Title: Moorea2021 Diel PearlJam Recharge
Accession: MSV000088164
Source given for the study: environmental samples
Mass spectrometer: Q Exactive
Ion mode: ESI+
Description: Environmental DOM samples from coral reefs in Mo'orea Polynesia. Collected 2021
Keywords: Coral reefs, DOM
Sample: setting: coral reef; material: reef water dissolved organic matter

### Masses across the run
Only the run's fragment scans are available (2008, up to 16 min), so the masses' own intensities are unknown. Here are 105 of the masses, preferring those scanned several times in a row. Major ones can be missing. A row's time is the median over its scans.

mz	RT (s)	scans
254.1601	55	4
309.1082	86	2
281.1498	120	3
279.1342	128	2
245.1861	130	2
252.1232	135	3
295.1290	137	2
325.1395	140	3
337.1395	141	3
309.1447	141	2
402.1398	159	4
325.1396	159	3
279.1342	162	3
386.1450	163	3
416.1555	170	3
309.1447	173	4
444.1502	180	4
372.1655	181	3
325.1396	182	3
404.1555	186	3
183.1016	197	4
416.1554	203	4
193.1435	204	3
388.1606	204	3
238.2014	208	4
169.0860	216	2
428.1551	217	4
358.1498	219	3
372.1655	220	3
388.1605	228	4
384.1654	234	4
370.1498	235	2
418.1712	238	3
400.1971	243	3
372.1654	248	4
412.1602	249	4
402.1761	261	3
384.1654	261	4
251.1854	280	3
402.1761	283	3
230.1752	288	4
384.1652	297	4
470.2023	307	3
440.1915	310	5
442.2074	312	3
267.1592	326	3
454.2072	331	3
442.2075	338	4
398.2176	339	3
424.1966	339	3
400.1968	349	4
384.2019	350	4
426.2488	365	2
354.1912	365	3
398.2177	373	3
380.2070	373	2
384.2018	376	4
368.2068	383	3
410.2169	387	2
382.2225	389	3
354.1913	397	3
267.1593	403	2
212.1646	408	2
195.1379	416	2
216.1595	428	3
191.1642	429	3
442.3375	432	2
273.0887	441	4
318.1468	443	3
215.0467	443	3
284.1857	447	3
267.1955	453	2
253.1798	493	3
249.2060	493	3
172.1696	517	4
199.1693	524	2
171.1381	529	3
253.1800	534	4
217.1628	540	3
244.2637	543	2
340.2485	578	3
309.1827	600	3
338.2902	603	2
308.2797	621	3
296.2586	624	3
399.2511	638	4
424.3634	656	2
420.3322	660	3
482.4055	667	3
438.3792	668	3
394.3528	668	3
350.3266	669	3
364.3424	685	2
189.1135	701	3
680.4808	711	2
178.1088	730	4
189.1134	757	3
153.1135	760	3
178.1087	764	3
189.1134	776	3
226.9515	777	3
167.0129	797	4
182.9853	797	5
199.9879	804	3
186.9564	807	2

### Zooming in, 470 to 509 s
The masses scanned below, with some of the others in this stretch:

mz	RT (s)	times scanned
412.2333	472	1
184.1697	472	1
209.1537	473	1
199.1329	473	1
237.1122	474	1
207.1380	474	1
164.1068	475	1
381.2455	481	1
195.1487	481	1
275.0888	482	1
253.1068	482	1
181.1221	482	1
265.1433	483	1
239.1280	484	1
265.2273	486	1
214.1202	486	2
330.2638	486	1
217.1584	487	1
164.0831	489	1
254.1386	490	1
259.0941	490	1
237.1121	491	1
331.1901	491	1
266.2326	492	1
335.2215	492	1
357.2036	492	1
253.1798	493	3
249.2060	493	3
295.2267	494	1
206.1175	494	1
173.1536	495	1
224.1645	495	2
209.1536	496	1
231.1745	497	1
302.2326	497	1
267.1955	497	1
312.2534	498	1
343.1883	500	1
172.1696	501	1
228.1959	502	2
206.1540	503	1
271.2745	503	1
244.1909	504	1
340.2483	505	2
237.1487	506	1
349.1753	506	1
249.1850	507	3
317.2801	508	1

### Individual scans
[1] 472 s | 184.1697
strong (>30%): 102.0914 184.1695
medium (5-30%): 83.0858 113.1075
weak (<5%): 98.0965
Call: C11H22NO+; most likely C11H21NO as [M+H]+. No structure assigned.
Peak assignments:
- 83.0858 C6H11+
- 98.0965 C6H12N+ loss of C5H10O
- 102.0914 C5H12NO+ loss of C6H10
- 184.1695 precursor

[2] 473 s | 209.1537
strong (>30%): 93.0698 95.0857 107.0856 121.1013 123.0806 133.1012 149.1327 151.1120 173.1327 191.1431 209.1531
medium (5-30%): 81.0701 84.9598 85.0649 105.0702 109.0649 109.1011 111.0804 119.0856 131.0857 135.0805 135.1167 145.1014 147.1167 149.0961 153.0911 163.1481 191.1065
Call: Composition C13H21O2+; not identified further.
Peak assignments:
- 81.0701 C6H9+
- 85.0649 C5H9O+
- 93.0698 C7H9+
- 95.0857 C7H11+
- 105.0702 C8H9+
- 107.0856 C8H11+
- 109.0649 C7H9O+
- 109.1011 C8H13+
- 111.0804 C7H11O+ loss of C6H10O
- 119.0856 C9H11+ loss of C4H10O2
- 121.1013 C9H13+ loss of C4H8O2
- 123.0806 C8H11O+ loss of C5H10O
- 131.0857 C10H11+
- 133.1012 C10H13+ loss of C3H8O2
- 135.0805 C9H11O+ loss of C4H10O
- 135.1167 C10H15+ loss of C3H6O2
- 145.1014 C11H13+
- 147.1167 C11H15+ loss of C2H6O2
- 149.0961 C10H13O+ loss of C3H8O
- 149.1327 C11H17+ loss of C2H4O2
- 151.1120 C10H15O+ loss of C3H6O
- 153.0911 C9H13O2+ loss of C4H8
- 163.1481 C12H19+ loss of CH2O2
- 173.1327 C13H17+ loss of 2 H2O
- 191.1431 C13H19O+ loss of H2O
- 209.1531 precursor

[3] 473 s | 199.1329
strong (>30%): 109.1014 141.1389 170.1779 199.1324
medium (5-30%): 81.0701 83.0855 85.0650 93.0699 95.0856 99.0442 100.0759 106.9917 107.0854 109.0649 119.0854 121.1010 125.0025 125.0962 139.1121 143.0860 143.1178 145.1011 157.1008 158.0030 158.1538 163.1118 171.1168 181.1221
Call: Composition C11H19O3+; not identified further.
Peak assignments:
- 81.0701 C6H9+
- 83.0855 C6H11+
- 85.0650 C5H9O+
- 93.0699 C7H9+
- 95.0856 C7H11+
- 99.0442 C5H7O2+
- 107.0854 C8H11+ loss of C3H8O3
- 109.0649 C7H9O+ loss of C4H10O2
- 109.1014 C8H13+ loss of C3H6O3
- 119.0854 C9H11+
- 121.1010 C9H13+ loss of C2H6O3
- 125.0962 C8H13O+ loss of C3H6O2
- 139.1121 C9H15O+ loss of C2H4O2
- 145.1011 C11H13+ loss of 3 H2O
- 163.1118 C11H15O+ loss of 2 H2O
- 181.1221 C11H17O2+ loss of H2O
- 199.1324 precursor

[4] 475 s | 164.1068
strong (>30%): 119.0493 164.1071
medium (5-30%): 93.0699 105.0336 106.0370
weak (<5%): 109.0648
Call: Composition C10H14NO+; not identified further. Likely class: Benzene and substituted derivatives.
Peak assignments:
- 93.0699 C7H9+ loss of C3H5NO
- 105.0336 C7H5O+ loss of C3H9N
- 109.0648 C7H9O+ loss of C3H5N
- 119.0493 C8H7O+ loss of C2H7N
- 164.1071 precursor

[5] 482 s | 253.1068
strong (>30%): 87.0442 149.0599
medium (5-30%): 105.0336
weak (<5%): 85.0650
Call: C13H17O5+; most likely C13H16O5 as [M+H]+. No structure assigned. Likely class: Benzene and substituted derivatives.
Candidates for C13H16O5 [M+H]+, with the chance of each:
- 0.17 2-(2-acetyloxyethoxy)ethyl benzoate, CC(=O)OCCOCCOC(=O)c1ccccc1 (in silico)
- 0.05 2-hydroxyethyl 2-(2-phenyl-1,3-dioxolan-2-yl)acetate, O=C(CC1(c2ccccc2)OCCO1)OCCO
- 0.78 something else
Peak assignments:
- 85.0650 C5H9O+
- 87.0442 C4H7O2+
- 105.0336 C7H5O+
- 149.0599 C9H9O2+

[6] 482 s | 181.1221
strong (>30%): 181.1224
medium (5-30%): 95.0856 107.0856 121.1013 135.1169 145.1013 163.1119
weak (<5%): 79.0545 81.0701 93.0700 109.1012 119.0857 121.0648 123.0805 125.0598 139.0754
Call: Putatively Dihydroactinidiolide (C11H16O2, [M+H]+): CC1(C)CCCC2(C)OC(=O)C=C12. (Benzofurans).
Peak assignments:
- 79.0545 C6H7+
- 81.0701 C6H9+
- 93.0700 C7H9+ loss of C4H8O2
- 95.0856 C7H11+ loss of C4H6O2
- 107.0856 C8H11+ loss of C3H6O2
- 109.1012 C8H13+ loss of C3H4O2
- 119.0857 C9H11+ loss of C2H6O2
- 121.0648 C8H9O+ loss of C3H8O
- 121.1013 C9H13+ loss of C2H4O2
- 123.0805 C8H11O+ loss of C3H6O
- 125.0598 C7H9O2+ loss of C4H8
- 135.1169 C10H15+ loss of CH2O2
- 139.0754 C8H11O2+ loss of C3H6
- 145.1013 C11H13+ loss of 2 H2O
- 163.1119 C11H15O+ loss of H2O
- 181.1224 precursor

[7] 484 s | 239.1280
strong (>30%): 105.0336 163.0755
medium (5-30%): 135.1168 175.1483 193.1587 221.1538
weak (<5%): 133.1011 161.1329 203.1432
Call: C13H19O4+; most likely C13H18O4 as [M+H]+. No structure assigned. Likely class: Benzene and substituted derivatives.
Peak assignments:
- 105.0336 C7H5O+
- 133.1011 C10H13+
- 135.1168 C10H15+
- 161.1329 C12H17+ loss of CH2O4
- 163.0755 C10H11O2+ loss of C3H8O2

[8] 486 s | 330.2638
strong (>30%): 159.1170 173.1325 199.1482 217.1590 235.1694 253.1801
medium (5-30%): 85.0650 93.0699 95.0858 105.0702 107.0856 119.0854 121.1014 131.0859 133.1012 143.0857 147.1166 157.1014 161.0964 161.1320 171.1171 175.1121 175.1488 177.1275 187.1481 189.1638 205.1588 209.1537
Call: C18H36NO4+; most likely C18H32O4 as [M+NH4]+. No structure assigned.
Peak assignments:
- 85.0650 C5H9O+
- 93.0699 C7H9+
- 95.0858 C7H11+
- 105.0702 C8H9+
- 107.0856 C8H11+
- 119.0854 C9H11+
- 121.1014 C9H13+
- 131.0859 C10H11+
- 133.1012 C10H13+
- 143.0857 C11H11+
- 147.1166 C11H15+
- 157.1014 C12H13+
- 159.1170 C12H15+
- 161.0964 C11H13O+
- 161.1320 C12H17+
- 171.1171 C13H15+
- 173.1325 C13H17+
- 175.1121 C12H15O+
- 175.1488 C13H19+
- 177.1275 C12H17O+
- 199.1482 C15H19+
- 217.1590 C15H21O+
- 235.1694 C15H23O2+
- 253.1801 C15H25O3+

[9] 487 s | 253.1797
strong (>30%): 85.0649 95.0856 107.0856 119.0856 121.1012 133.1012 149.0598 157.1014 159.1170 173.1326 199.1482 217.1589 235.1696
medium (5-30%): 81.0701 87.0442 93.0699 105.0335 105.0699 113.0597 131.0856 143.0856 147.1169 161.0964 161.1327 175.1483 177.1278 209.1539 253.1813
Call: Composition C15H25O3+; not identified further.
Peak assignments:
- 81.0701 C6H9+
- 85.0649 C5H9O+
- 87.0442 C4H7O2+
- 93.0699 C7H9+
- 95.0856 C7H11+
- 105.0335 C7H5O+
- 105.0699 C8H9+
- 107.0856 C8H11+
- 113.0597 C6H9O2+
- 119.0856 C9H11+
- 121.1012 C9H13+
- 131.0856 C10H11+
- 133.1012 C10H13+
- 147.1169 C11H15+
- 157.1014 C12H13+
- 159.1170 C12H15+
- 161.1327 C12H17+ loss of C3H8O3
- 173.1326 C13H17+
- 175.1483 C13H19+ loss of C2H6O3
- 177.1278 C12H17O+ loss of C3H8O2
- 199.1482 C15H19+ loss of 3 H2O
- 209.1539 C13H21O2+ loss of C2H4O
- 217.1589 C15H21O+ loss of 2 H2O
- 235.1696 C15H23O2+ loss of H2O
- 253.1813 precursor

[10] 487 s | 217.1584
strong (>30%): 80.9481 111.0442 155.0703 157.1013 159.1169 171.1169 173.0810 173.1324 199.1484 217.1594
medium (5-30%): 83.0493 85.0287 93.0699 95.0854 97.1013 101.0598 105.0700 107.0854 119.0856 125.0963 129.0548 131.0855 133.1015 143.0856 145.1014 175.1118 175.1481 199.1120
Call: Composition C15H21O+; not identified further.
Peak assignments:
- 83.0493 C5H7O+
- 93.0699 C7H9+
- 95.0854 C7H11+
- 97.1013 C7H13+
- 105.0700 C8H9+
- 107.0854 C8H11+
- 119.0856 C9H11+ loss of C6H10O
- 125.0963 C8H13O+ loss of C7H8
- 131.0855 C10H11+ loss of C5H10O
- 133.1015 C10H13+ loss of C5H8O
- 143.0856 C11H11+ loss of C4H10O
- 145.1014 C11H13+ loss of C4H8O
- 157.1013 C12H13+ loss of C3H8O
- 159.1169 C12H15+ loss of C3H6O
- 171.1169 C13H15+ loss of C2H6O
- 173.1324 C13H17+ loss of C2H4O
- 175.1118 C12H15O+ loss of C3H6
- 175.1481 C13H19+ loss of C2H2O
- 199.1484 C15H19+ loss of H2O
- 217.1594 precursor

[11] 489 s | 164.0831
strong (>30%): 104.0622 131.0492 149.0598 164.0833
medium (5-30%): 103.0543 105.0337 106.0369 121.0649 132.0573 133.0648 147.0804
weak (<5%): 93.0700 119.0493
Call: Level 4: C10H12O2+.
Peak assignments:
- 93.0700 C7H9+ loss of C3H3O2
- 103.0543 C8H7+ loss of C2H5O2
- 104.0622 C8H8+•
- 105.0337 C7H5O+ loss of C3H7O
- 119.0493 C8H7O+ loss of C2H5O
- 121.0649 C8H9O+ loss of C2H3O
- 131.0492 C9H7O+
- 132.0573 C9H8O+•
- 133.0648 C9H9O+ loss of CH3O
- 147.0804 C10H11O+ loss of HO
- 149.0598 C9H9O2+ loss of CH3
- 164.0833 precursor

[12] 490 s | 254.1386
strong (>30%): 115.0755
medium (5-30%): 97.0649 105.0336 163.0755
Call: Composition C13H20NO4+; not identified further. Likely class: Benzene and substituted derivatives.
Peak assignments:
- 97.0649 C6H9O+
- 105.0336 C7H5O+
- 115.0755 C6H11O2+
- 163.0755 C10H11O2+ loss of C3H9NO2

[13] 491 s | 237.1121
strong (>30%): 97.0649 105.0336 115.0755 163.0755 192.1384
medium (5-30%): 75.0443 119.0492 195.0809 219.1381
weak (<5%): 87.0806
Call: C13H17O4+; most likely C13H16O4 as [M+H]+. No structure assigned. Likely class: Benzene and substituted derivatives.
Peak assignments:
- 75.0443 C3H7O2+
- 87.0806 C5H11O+
- 97.0649 C6H9O+
- 105.0336 C7H5O+
- 115.0755 C6H11O2+
- 119.0492 C8H7O+
- 163.0755 C10H11O2+ loss of C3H6O2

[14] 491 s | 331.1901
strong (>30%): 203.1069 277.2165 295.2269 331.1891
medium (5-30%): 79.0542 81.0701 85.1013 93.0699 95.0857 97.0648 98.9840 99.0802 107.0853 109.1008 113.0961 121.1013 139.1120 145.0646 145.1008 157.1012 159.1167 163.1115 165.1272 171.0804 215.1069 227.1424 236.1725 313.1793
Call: Composition C20H27O4+; not identified further.
Peak assignments:
- 79.0542 C6H7+
- 81.0701 C6H9+
- 85.1013 C6H13+
- 93.0699 C7H9+
- 95.0857 C7H11+
- 97.0648 C6H9O+
- 99.0802 C6H11O+
- 107.0853 C8H11+
- 109.1008 C8H13+
- 113.0961 C7H13O+
- 121.1013 C9H13+
- 139.1120 C9H15O+
- 145.0646 C10H9O+
- 145.1008 C11H13+
- 157.1012 C12H13+
- 159.1167 C12H15+
- 163.1115 C11H15O+
- 165.1272 C11H17O+
- 171.0804 C12H11O+
- 203.1069 C13H15O2+
- 215.1069 C14H15O2+
- 227.1424 C16H19O+
- 313.1793 C20H25O3+ loss of H2O
- 331.1891 precursor

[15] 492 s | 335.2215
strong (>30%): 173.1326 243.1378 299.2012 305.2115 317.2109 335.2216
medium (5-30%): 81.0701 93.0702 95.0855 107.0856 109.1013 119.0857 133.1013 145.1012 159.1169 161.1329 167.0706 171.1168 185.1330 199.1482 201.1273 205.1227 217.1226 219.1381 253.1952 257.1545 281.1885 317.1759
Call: Composition C20H31O4+; not identified further.
Peak assignments:
- 81.0701 C6H9+
- 93.0702 C7H9+
- 95.0855 C7H11+
- 107.0856 C8H11+
- 109.1013 C8H13+
- 119.0857 C9H11+
- 133.1013 C10H13+
- 145.1012 C11H13+
- 159.1169 C12H15+
- 161.1329 C12H17+
- 167.0706 C9H11O3+
- 171.1168 C13H15+
- 173.1326 C13H17+
- 185.1330 C14H17+
- 199.1482 C15H19+
- 201.1273 C14H17O+
- 205.1227 C13H17O2+
- 217.1226 C14H17O2+
- 219.1381 C14H19O2+
- 253.1952 C19H25+
- 257.1545 C17H21O2+
- 299.2012 C20H27O2+ loss of 2 H2O
- 305.2115 C19H29O3+ loss of CH2O
- 317.2109 C20H29O3+ loss of H2O
- 335.2216 precursor

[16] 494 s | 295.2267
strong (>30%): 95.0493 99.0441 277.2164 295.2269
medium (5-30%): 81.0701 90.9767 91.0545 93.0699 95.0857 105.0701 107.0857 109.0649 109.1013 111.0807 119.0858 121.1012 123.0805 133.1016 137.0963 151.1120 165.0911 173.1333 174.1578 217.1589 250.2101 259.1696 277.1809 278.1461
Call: Composition C18H31O3+; not identified further.
Peak assignments:
- 81.0701 C6H9+
- 91.0545 C7H7+
- 93.0699 C7H9+
- 95.0493 C6H7O+
- 95.0857 C7H11+
- 99.0441 C5H7O2+
- 105.0701 C8H9+
- 107.0857 C8H11+
- 109.0649 C7H9O+
- 109.1013 C8H13+
- 111.0807 C7H11O+
- 119.0858 C9H11+
- 121.1012 C9H13+
- 123.0805 C8H11O+
- 133.1016 C10H13+
- 137.0963 C9H13O+
- 151.1120 C10H15O+
- 165.0911 C10H13O2+
- 217.1589 C15H21O+
- 277.2164 C18H29O2+ loss of H2O
- 295.2269 precursor

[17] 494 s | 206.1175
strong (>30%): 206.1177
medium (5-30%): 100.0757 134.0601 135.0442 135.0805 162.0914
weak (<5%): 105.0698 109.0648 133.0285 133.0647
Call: Composition C12H16NO2+; not identified further.
Peak assignments:
- 100.0757 C5H10NO+
- 105.0698 C8H9+
- 109.0648 C7H9O+ loss of C5H7NO
- 133.0285 C8H5O2+ loss of C4H11N
- 133.0647 C9H9O+ loss of C3H7NO
- 134.0601 C8H8NO+ loss of C4H8O
- 135.0442 C8H7O2+ loss of C4H9N
- 135.0805 C9H11O+ loss of C3H5NO
- 162.0914 C10H12NO+ loss of C2H4O
- 206.1177 precursor

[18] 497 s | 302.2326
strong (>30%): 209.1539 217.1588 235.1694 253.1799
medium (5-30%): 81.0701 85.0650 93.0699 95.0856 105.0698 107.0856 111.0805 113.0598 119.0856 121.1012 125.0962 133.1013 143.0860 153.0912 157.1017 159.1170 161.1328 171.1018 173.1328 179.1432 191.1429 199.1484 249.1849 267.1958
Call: Composition C16H32NO4+; not identified further.
Peak assignments:
- 81.0701 C6H9+
- 85.0650 C5H9O+
- 93.0699 C7H9+
- 95.0856 C7H11+
- 105.0698 C8H9+
- 107.0856 C8H11+
- 111.0805 C7H11O+
- 113.0598 C6H9O2+
- 119.0856 C9H11+
- 121.1012 C9H13+
- 125.0962 C8H13O+
- 133.1013 C10H13+
- 143.0860 C11H11+
- 153.0912 C9H13O2+
- 157.1017 C12H13+
- 159.1170 C12H15+
- 161.1328 C12H17+
- 171.1018 C9H15O3+
- 173.1328 C13H17+
- 191.1429 C13H19O+
- 199.1484 C15H19+
- 209.1539 C13H21O2+
- 217.1588 C15H21O+
- 235.1694 C15H23O2+
- 249.1849 C16H25O2+ loss of 2 H2O + NH3
- 253.1799 C15H25O3+
- 267.1958 C16H27O3+ loss of H2O + NH3

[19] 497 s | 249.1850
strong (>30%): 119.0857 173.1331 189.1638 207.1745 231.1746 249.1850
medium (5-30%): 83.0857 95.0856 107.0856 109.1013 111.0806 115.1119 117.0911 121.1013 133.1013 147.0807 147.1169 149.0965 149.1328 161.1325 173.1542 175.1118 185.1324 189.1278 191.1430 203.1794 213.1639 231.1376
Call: Composition C16H25O2+; not identified further. Likely class: Prenol lipids.
Peak assignments:
- 83.0857 C6H11+
- 95.0856 C7H11+
- 107.0856 C8H11+
- 109.1013 C8H13+
- 111.0806 C7H11O+
- 115.1119 C7H15O+
- 117.0911 C6H13O2+
- 119.0857 C9H11+
- 121.1013 C9H13+
- 133.1013 C10H13+
- 147.0807 C10H11O+
- 147.1169 C11H15+
- 149.0965 C10H13O+
- 149.1328 C11H17+
- 161.1325 C12H17+ loss of C4H8O2
- 173.1331 C13H17+ loss of C3H8O2
- 173.1542 C10H21O2+ loss of C6H4
- 175.1118 C12H15O+ loss of C4H10O
- 185.1324 C14H17+
- 189.1278 C13H17O+ loss of C3H8O
- 189.1638 C14H21+ loss of C2H4O2
- 191.1430 C13H19O+ loss of C3H6O
- 203.1794 C15H23+ loss of CH2O2
- 207.1745 C14H23O+ loss of C2H2O
- 213.1639 C16H21+ loss of 2 H2O
- 231.1746 C16H23O+ loss of H2O
- 249.1850 precursor

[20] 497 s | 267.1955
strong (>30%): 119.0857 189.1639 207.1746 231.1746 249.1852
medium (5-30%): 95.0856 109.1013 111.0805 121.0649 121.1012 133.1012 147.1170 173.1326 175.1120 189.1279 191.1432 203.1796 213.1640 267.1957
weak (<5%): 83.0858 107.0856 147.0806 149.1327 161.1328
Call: C16H27O3+; most likely C16H26O3 as [M+H]+. No structure assigned.
Peak assignments:
- 83.0858 C6H11+
- 95.0856 C7H11+
- 107.0856 C8H11+
- 109.1013 C8H13+
- 111.0805 C7H11O+
- 119.0857 C9H11+
- 121.0649 C8H9O+
- 121.1012 C9H13+
- 133.1012 C10H13+
- 147.1170 C11H15+
- 149.1327 C11H17+
- 161.1328 C12H17+
- 173.1326 C13H17+
- 189.1279 C13H17O+
- 189.1639 C14H21+ loss of C2H6O3
- 191.1432 C13H19O+ loss of C3H8O2
- 203.1796 C15H23+ loss of CH2O2 + H2O
- 207.1746 C14H23O+ loss of C2H4O2
- 213.1640 C16H21+ loss of 3 H2O
- 231.1746 C16H23O+ loss of 2 H2O
- 249.1852 C16H25O2+ loss of H2O
- 267.1957 precursor

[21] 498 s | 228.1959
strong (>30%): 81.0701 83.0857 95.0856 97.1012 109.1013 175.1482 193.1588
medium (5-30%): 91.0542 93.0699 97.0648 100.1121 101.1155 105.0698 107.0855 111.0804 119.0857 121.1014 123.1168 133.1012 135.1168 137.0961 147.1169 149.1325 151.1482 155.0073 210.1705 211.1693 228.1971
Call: Composition C13H26NO2+; not identified further. Likely class: Fatty Acyls.
Peak assignments:
- 81.0701 C6H9+
- 83.0857 C6H11+
- 91.0542 C7H7+
- 93.0699 C7H9+
- 95.0856 C7H11+
- 97.0648 C6H9O+
- 97.1012 C7H13+
- 100.1121 C6H14N+
- 105.0698 C8H9+
- 107.0855 C8H11+
- 109.1013 C8H13+
- 111.0804 C7H11O+
- 119.0857 C9H11+
- 121.1014 C9H13+
- 123.1168 C9H15+
- 133.1012 C10H13+
- 135.1168 C10H15+
- 147.1169 C11H15+
- 149.1325 C11H17+
- 151.1482 C11H19+ loss of C2H7NO2
- 175.1482 C13H19+ loss of 2 H2O + NH3
- 193.1588 C13H21O+ loss of H2O + NH3
- 211.1693 C13H23O2+ loss of NH3
- 228.1971 precursor

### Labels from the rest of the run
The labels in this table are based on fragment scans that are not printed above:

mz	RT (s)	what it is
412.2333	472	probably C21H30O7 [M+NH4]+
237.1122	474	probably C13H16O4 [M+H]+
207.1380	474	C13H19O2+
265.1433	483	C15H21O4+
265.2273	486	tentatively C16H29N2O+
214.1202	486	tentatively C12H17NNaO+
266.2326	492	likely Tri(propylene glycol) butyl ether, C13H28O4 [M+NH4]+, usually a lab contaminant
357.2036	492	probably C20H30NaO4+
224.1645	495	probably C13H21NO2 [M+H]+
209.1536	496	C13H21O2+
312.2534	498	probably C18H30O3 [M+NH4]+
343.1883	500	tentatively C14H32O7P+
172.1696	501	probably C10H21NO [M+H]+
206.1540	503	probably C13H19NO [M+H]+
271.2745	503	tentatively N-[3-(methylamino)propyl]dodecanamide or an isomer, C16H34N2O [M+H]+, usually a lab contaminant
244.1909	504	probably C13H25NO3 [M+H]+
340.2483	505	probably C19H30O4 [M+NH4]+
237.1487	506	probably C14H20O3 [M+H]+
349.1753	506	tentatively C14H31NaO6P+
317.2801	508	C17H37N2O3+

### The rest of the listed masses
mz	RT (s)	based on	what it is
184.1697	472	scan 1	probably C11H21NO [M+H]+
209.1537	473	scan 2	C13H21O2+
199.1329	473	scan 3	C11H19O3+
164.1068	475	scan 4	C10H14NO+
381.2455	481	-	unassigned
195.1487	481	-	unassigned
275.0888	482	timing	probably [M+Na]+ of the molecule that gives 253.1068 (C13H16O5)
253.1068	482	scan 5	probably C13H16O5 [M+H]+
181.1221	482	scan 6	putatively Dihydroactinidiolide, C11H16O2 [M+H]+
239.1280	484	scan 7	probably C13H18O4 [M+H]+
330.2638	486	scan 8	probably C18H32O4 [M+NH4]+
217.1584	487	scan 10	C15H21O+
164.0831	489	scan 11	C10H12O2+
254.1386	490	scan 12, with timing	probably [M+NH4]+ of the molecule that gives 237.1121 (C13H16O4)
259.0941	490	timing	probably [M+Na]+ of the molecule that gives 237.1121 (C13H16O4)
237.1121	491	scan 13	probably C13H16O4 [M+H]+
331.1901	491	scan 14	C20H27O4+
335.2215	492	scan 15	C20H31O4+
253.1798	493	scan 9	C15H25O3+
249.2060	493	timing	probably [M+H]+ of the molecule that gives 266.2326 (likely Tri(propylene glycol) butyl ether), usually a lab contaminant
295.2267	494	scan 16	C18H31O3+
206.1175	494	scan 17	C12H16NO2+
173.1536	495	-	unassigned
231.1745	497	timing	probably [M+H-2H2O]+ of the molecule that gives 267.1955 (C16H26O3)
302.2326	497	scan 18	C16H32NO4+
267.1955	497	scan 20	probably C16H26O3 [M+H]+
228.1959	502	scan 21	C13H26NO2+
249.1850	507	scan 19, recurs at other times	C16H25O2+ (perhaps background, or a peak's tail)

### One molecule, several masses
- At 482 s, 2 masses probably come from one molecule, C13H16O5: 253.1068 [M+H]+ and 275.0888 [M+Na]+.
- At 491 s, 3 masses probably come from one molecule, C13H16O4: 237.1121 [M+H]+, 259.0941 [M+Na]+ and 254.1386 [M+NH4]+.
- At 492 s, 2 masses probably come from one molecule, likely Tri(propylene glycol) butyl ether (C13H28O4), usually a lab contaminant: 266.2326 [M+NH4]+ and 249.2060 [M+H]+.
- At 497 s, 2 masses probably come from one molecule, C16H26O3: 267.1955 [M+H]+ and 231.1745 [M+H-2H2O]+.